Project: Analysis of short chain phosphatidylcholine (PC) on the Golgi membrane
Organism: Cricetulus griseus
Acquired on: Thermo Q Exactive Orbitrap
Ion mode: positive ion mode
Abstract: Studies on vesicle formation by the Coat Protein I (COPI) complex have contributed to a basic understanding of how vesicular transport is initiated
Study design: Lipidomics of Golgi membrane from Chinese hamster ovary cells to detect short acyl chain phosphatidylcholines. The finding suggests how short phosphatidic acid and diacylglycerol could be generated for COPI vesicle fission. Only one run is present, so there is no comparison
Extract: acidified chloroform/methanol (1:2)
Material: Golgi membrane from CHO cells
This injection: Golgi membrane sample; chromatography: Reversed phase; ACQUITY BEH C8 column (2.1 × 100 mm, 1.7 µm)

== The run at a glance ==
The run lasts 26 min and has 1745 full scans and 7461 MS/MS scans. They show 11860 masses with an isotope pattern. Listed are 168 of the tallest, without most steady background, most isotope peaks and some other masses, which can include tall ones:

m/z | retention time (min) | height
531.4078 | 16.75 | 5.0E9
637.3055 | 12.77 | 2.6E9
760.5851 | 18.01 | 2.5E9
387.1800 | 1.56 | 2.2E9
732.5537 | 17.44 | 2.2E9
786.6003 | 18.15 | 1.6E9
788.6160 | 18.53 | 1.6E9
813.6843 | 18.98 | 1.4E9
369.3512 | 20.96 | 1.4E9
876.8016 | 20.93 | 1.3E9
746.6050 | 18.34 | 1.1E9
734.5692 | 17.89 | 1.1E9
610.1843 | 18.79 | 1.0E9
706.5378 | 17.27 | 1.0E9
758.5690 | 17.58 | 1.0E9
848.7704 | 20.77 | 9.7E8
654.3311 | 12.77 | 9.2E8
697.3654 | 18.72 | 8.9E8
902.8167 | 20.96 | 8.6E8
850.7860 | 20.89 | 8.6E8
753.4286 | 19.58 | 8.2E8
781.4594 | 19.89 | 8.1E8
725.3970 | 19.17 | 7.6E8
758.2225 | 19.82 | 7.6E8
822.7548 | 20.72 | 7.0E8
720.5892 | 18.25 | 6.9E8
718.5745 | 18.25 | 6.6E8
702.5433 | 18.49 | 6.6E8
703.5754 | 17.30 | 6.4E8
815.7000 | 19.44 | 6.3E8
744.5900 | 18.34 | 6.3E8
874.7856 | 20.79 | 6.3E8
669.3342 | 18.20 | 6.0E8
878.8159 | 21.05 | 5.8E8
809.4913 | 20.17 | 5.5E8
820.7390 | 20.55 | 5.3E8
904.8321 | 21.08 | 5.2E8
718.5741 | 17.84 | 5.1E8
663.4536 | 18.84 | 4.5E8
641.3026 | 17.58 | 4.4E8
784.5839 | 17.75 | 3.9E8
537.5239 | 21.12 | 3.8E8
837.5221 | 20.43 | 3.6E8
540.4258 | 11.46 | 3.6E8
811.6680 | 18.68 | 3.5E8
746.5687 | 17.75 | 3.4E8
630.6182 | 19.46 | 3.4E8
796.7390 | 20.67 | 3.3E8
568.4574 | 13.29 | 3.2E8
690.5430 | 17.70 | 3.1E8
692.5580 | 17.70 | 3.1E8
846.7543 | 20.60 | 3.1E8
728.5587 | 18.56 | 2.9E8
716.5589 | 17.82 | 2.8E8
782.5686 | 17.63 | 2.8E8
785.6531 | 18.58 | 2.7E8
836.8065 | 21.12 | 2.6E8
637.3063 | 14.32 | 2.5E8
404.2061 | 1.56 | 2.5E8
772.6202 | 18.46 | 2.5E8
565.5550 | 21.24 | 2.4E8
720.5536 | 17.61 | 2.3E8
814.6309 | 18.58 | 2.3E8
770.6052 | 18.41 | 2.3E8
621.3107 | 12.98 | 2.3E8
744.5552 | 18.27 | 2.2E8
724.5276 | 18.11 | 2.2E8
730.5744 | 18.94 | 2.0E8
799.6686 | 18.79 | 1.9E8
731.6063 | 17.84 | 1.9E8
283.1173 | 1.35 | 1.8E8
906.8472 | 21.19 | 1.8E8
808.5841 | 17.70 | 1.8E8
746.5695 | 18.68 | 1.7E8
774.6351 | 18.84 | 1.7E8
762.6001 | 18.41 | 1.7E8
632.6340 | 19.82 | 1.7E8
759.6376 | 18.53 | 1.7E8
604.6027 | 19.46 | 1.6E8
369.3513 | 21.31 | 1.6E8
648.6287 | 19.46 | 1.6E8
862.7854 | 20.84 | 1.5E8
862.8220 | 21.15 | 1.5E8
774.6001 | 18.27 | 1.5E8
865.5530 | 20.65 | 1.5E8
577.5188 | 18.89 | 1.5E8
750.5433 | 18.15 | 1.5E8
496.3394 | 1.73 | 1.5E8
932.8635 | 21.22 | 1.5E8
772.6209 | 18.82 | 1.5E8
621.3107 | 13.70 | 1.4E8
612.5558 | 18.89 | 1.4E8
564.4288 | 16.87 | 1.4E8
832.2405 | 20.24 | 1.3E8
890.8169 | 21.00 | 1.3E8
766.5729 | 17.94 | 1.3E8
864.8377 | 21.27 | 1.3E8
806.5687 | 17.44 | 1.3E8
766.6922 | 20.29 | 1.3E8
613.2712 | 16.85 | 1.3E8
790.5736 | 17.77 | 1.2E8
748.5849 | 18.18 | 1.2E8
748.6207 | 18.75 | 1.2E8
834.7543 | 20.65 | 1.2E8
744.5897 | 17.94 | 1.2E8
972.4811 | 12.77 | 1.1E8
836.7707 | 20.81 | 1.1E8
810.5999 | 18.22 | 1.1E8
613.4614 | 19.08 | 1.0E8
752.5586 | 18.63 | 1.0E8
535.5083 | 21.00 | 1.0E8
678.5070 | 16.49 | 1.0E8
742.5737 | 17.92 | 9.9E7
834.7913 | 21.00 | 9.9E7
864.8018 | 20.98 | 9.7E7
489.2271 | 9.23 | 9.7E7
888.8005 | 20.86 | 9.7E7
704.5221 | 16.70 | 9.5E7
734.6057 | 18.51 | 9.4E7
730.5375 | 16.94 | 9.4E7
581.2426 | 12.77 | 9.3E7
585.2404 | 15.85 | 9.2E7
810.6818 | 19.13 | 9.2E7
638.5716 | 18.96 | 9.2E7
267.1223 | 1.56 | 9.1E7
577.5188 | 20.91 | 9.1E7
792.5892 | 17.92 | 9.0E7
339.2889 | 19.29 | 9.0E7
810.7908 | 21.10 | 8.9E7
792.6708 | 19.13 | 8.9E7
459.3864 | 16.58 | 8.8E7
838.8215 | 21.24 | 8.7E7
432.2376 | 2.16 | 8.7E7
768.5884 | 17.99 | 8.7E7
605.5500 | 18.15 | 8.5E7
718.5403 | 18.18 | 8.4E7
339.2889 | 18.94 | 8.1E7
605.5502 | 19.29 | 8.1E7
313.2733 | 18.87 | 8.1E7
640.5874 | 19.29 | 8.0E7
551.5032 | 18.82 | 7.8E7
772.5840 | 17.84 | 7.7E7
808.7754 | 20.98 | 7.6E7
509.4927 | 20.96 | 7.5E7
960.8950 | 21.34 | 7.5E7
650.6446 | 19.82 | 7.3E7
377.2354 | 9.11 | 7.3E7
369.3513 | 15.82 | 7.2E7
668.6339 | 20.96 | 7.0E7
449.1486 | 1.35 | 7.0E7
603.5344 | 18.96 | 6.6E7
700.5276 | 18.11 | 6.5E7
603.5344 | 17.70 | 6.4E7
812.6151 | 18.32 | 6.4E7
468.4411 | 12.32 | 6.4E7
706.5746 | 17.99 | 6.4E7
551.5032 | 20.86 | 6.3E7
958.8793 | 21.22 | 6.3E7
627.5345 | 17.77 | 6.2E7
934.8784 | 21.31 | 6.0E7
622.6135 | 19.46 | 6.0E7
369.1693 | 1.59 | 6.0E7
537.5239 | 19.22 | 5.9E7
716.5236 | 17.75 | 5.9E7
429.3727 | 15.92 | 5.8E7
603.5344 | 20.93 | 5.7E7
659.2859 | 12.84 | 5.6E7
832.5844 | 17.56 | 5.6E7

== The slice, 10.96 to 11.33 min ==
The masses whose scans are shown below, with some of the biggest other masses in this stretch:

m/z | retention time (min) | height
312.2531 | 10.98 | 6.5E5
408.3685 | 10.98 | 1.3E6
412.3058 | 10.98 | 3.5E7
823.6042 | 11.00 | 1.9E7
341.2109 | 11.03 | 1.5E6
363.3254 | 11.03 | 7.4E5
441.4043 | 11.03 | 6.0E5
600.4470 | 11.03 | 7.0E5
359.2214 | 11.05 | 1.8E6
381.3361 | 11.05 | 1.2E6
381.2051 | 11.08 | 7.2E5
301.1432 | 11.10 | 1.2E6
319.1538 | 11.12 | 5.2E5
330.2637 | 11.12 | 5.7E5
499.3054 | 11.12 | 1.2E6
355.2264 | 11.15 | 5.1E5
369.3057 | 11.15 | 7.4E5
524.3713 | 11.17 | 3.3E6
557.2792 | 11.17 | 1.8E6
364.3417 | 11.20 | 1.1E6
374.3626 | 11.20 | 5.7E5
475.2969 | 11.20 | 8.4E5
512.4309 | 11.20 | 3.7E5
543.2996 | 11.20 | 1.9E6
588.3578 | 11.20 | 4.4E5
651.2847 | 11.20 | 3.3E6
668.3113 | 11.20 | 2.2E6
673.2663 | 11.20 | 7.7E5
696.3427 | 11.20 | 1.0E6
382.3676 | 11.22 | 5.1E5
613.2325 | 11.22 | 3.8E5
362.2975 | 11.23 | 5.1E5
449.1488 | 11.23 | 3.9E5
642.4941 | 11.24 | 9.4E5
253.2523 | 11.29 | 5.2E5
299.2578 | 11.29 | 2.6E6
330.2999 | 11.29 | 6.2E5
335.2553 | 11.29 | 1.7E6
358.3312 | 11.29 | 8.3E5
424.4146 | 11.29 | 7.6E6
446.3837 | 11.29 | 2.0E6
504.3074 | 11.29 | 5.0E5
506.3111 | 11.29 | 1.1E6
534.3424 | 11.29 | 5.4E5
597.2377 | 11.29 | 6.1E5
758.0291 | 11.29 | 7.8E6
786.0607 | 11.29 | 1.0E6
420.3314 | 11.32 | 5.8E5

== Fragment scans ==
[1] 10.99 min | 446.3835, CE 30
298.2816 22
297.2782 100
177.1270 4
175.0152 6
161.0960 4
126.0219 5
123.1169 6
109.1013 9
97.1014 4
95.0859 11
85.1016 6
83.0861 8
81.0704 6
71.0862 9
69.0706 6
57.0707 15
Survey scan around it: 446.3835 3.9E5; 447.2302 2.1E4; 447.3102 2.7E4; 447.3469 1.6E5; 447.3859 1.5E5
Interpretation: Low-mass fragments fit 109.1013 C8H13+, 95.0859 C7H11+, 85.1016 C6H13+, 83.0861 C6H11+, 71.0862 C5H11+.

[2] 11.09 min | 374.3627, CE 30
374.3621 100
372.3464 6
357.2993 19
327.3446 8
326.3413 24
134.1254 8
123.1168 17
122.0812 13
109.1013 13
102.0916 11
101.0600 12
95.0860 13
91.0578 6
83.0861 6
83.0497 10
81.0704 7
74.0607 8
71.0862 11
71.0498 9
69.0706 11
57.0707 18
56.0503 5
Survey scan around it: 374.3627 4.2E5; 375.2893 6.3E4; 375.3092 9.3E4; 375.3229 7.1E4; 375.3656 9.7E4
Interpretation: Ion formula probably C22H48NO3+. The call may need more than this one scan.
Chance of each structure for C22H47NO3 [M+H]+: 2-[hexadecyl-[2-(2-hydroxyethoxy)ethyl]amino]ethanol, CCCCCCCCCCCCCCCCN(CCO)CCOCCO, p=43%; none of these, p=57%

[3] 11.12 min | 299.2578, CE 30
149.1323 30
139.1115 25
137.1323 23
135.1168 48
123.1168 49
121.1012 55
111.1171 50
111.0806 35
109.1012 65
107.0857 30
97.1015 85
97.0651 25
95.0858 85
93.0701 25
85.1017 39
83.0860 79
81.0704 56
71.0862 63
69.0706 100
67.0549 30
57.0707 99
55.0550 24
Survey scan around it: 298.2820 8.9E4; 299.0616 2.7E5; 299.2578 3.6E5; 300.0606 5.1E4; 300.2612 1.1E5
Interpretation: Composition C18H35O3+; not identified further.

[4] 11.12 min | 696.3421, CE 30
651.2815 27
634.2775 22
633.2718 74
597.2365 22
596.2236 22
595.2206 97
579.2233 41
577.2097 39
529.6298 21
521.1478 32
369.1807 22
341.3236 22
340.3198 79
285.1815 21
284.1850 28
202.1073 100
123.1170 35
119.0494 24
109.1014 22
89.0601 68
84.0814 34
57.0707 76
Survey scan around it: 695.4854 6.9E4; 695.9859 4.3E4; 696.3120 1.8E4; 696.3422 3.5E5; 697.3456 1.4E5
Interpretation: Low-mass fragments fit 109.1014 C8H13+, 89.0601 C4H9O2+, 84.0814 C5H10N+. Often a marker: 89.0601 (polyethylene glycol unit), 84.0814 (lysine or pipecolate immonium); isomers are possible.

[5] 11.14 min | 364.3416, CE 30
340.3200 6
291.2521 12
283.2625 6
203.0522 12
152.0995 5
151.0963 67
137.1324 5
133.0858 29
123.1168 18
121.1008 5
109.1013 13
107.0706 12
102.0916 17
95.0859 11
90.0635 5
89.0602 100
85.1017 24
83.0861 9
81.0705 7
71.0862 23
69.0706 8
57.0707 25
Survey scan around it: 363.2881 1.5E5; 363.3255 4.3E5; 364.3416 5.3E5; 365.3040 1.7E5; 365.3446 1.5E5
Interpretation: [M+NH4]+ of C20H42O4; a weak lead is 2-[2-(2-tetradecoxyethoxy)ethoxy]ethanol, CCCCCCCCCCCCCCOCCOCCOCCO or something close to it.

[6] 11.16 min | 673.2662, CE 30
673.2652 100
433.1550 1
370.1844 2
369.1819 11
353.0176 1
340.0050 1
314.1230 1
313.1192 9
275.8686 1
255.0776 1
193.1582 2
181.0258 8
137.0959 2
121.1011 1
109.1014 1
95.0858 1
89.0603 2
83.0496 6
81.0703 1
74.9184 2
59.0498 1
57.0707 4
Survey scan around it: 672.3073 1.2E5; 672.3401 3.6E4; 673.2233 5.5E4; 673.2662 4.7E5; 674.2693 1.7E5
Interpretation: Low-mass fragments fit 121.1011 C9H13+, 109.1014 C8H13+, 95.0858 C7H11+, 89.0603 C4H9O2+, 83.0496 C5H7O+.

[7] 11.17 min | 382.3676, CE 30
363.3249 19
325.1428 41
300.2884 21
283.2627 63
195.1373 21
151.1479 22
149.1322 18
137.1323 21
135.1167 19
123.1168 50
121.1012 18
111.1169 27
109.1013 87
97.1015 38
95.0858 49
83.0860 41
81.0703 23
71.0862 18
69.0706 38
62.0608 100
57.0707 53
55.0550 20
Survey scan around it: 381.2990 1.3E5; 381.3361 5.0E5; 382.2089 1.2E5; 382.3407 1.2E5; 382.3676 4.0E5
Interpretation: Fragments are those of a N-acylethanolamine. Mass fits NAE 22:1, C24H47NO2, as [M+H]+.

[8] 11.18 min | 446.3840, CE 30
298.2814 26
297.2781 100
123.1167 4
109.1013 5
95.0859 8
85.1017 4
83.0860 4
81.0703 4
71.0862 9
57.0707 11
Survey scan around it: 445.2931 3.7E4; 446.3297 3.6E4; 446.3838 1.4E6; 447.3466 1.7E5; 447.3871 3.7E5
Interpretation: Low-mass fragments fit 109.1013 C8H13+, 95.0859 C7H11+, 71.0862 C5H11+.

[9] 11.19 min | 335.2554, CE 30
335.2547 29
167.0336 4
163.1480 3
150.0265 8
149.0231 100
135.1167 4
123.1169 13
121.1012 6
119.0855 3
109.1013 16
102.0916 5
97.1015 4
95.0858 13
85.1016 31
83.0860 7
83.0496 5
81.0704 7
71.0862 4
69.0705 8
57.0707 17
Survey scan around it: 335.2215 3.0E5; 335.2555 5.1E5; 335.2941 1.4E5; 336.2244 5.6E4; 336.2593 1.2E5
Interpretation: Ion formula probably C19H36NaO3+. This ion alone may not settle the call.

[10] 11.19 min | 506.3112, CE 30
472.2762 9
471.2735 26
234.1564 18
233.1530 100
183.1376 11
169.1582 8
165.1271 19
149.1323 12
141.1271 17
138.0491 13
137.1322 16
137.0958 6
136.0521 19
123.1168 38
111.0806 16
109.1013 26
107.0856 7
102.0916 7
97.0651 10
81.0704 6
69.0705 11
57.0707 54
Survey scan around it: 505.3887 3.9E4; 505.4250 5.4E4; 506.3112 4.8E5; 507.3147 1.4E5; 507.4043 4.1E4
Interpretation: Ion formula probably C28H44NO7+.

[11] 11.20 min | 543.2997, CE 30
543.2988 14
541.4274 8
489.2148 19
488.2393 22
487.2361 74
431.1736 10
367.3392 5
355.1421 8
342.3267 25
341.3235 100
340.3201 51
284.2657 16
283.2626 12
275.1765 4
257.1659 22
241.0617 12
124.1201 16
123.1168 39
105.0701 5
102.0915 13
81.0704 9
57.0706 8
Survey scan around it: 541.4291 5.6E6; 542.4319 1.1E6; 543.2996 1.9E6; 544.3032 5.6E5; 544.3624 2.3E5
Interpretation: Ion formula probably C24H47O13+. The call may need more than this one scan.

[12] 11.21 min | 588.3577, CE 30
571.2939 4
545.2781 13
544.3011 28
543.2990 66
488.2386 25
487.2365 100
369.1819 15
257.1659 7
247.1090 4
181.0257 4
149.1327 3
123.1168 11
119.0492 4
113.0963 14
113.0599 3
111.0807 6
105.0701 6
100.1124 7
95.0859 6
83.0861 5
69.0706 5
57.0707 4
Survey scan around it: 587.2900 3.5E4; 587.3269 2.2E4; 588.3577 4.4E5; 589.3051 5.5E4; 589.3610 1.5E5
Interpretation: Low-mass fragments fit 113.0963 C7H13O+, 111.0807 C7H11O+, 105.0701 C8H9+, 100.1124 C6H14N+, 95.0859 C7H11+.

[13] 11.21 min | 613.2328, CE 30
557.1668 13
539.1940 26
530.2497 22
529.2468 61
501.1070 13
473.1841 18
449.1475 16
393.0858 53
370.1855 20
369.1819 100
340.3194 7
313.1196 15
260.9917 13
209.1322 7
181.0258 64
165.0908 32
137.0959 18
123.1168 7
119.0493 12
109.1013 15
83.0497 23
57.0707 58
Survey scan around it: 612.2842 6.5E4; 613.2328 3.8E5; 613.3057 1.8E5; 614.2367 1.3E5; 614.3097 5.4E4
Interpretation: Low-mass fragments fit 109.1013 C8H13+, 83.0497 C5H7O+.

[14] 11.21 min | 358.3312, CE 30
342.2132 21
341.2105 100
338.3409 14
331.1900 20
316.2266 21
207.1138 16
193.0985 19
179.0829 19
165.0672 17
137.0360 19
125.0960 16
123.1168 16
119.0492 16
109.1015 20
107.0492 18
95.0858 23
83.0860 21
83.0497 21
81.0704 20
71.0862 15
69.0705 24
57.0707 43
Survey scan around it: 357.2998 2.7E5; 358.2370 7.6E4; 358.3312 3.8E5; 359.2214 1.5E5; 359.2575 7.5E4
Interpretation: Ion formula probably C21H44NO3+. The call may need more than this one scan.

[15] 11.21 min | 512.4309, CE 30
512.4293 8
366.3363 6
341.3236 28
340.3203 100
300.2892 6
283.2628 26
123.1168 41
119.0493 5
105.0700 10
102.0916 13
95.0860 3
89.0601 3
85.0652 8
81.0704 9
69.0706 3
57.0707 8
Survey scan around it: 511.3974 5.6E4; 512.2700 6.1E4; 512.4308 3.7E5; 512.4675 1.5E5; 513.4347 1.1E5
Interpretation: Low-mass fragments fit 105.0700 C8H9+, 102.0916 C5H12NO+, 85.0652 C5H9O+, 81.0704 C6H9+.

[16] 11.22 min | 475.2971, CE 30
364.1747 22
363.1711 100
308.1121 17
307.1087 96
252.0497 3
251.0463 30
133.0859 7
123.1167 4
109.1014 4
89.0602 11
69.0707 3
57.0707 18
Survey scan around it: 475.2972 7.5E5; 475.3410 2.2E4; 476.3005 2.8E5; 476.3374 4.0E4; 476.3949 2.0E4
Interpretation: Likely formula C28H43O4P ([M+H]+, ion C28H44O4P+).

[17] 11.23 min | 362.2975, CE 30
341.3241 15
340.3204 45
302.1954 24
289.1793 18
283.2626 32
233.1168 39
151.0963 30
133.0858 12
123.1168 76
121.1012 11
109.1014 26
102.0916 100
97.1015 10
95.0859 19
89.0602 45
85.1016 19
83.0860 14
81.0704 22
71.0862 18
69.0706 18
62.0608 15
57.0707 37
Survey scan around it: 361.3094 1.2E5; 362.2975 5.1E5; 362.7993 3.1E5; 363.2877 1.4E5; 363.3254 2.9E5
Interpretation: Low-mass fragments fit 109.1014 C8H13+, 102.0916 C5H12NO+, 95.0859 C7H11+, 89.0602 C4H9O2+, 81.0704 C6H9+. Often a marker: 89.0602 (polyethylene glycol unit); isomers are possible.

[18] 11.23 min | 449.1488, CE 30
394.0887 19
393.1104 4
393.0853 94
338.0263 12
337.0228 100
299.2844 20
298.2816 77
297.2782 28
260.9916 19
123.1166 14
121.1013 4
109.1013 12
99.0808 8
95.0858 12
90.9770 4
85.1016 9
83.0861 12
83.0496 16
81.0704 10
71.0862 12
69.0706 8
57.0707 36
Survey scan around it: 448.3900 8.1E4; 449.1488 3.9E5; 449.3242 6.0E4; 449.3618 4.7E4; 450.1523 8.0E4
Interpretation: Low-mass fragments fit 109.1013 C8H13+, 95.0858 C7H11+, 83.0861 C6H11+, 83.0496 C5H7O+, 71.0862 C5H11+.

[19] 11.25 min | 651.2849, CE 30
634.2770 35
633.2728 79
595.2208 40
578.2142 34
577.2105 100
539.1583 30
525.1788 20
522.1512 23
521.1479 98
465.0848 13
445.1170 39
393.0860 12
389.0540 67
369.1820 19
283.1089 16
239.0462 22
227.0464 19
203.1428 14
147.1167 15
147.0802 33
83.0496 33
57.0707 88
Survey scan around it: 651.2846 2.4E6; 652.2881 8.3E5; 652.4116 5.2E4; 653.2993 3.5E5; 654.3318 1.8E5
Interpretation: Low-mass fragments fit 147.1167 C11H15+, 83.0496 C5H7O+.

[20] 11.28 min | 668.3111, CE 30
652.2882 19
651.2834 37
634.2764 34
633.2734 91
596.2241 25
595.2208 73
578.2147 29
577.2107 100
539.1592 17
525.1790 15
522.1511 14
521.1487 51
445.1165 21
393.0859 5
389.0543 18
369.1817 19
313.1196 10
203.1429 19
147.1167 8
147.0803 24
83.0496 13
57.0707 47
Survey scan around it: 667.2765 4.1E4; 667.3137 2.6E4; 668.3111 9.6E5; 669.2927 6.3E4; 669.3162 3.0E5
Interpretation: Low-mass fragments fit 147.1167 C11H15+, 83.0496 C5H7O+.

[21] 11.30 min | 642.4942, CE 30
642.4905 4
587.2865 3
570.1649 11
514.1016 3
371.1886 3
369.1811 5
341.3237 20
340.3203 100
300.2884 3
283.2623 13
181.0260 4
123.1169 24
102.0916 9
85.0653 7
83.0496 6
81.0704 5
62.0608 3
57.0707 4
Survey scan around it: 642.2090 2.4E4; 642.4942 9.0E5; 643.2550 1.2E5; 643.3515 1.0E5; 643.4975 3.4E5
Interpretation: Low-mass fragments fit 102.0916 C5H12NO+, 85.0653 C5H9O+, 83.0496 C5H7O+.

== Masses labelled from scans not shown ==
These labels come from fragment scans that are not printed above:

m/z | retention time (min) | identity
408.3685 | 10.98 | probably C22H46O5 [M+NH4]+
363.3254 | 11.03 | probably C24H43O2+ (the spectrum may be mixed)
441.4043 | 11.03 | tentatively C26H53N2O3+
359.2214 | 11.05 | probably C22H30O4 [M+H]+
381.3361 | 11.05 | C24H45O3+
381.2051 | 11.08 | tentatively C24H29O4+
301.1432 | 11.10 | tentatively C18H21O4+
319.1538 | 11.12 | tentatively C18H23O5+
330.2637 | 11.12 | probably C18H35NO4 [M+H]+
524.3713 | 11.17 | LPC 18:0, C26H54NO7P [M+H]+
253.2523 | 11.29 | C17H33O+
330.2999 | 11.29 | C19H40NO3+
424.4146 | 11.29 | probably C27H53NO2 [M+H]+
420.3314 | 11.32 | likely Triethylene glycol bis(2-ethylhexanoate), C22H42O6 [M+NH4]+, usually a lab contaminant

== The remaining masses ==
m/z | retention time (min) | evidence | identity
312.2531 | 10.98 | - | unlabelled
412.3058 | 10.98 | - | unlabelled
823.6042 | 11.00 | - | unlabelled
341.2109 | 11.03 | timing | probably [M+H-H2O]+ of the molecule that gives 359.2214 (C22H30O4)
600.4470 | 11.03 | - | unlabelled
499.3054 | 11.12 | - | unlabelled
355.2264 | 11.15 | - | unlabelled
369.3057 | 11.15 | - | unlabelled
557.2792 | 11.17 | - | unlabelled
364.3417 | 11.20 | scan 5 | tentatively 2-[2-(2-tetradecoxyethoxy)ethoxy]ethanol or an isomer, C20H42O4 [M+NH4]+, usually a lab contaminant
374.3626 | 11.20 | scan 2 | tentatively C22H48NO3+
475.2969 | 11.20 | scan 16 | probably C28H43O4P [M+H]+
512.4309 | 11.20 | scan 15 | unlabelled
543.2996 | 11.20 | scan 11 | tentatively C24H47O13+
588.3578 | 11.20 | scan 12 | unlabelled
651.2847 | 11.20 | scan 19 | unlabelled
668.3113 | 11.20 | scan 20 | unlabelled
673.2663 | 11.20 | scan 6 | unlabelled
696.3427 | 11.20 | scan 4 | unlabelled
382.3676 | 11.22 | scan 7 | NAE 22:1, C24H47NO2 [M+H]+
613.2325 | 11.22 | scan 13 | unlabelled
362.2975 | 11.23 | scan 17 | unlabelled
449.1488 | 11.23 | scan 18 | unlabelled
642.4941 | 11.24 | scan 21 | unlabelled
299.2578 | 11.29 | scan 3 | C18H35O3+
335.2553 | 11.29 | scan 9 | tentatively C19H36NaO3+
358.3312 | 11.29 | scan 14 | tentatively C21H44NO3+
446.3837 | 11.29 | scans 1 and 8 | unlabelled
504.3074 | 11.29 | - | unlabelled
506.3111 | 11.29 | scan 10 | tentatively C28H44NO7+
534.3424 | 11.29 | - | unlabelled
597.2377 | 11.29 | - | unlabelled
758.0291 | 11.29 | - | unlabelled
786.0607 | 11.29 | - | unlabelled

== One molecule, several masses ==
- At 11.05 min, 2 masses probably come from one molecule, C22H30O4: 359.2214 [M+H]+ and 341.2109 [M+H-H2O]+.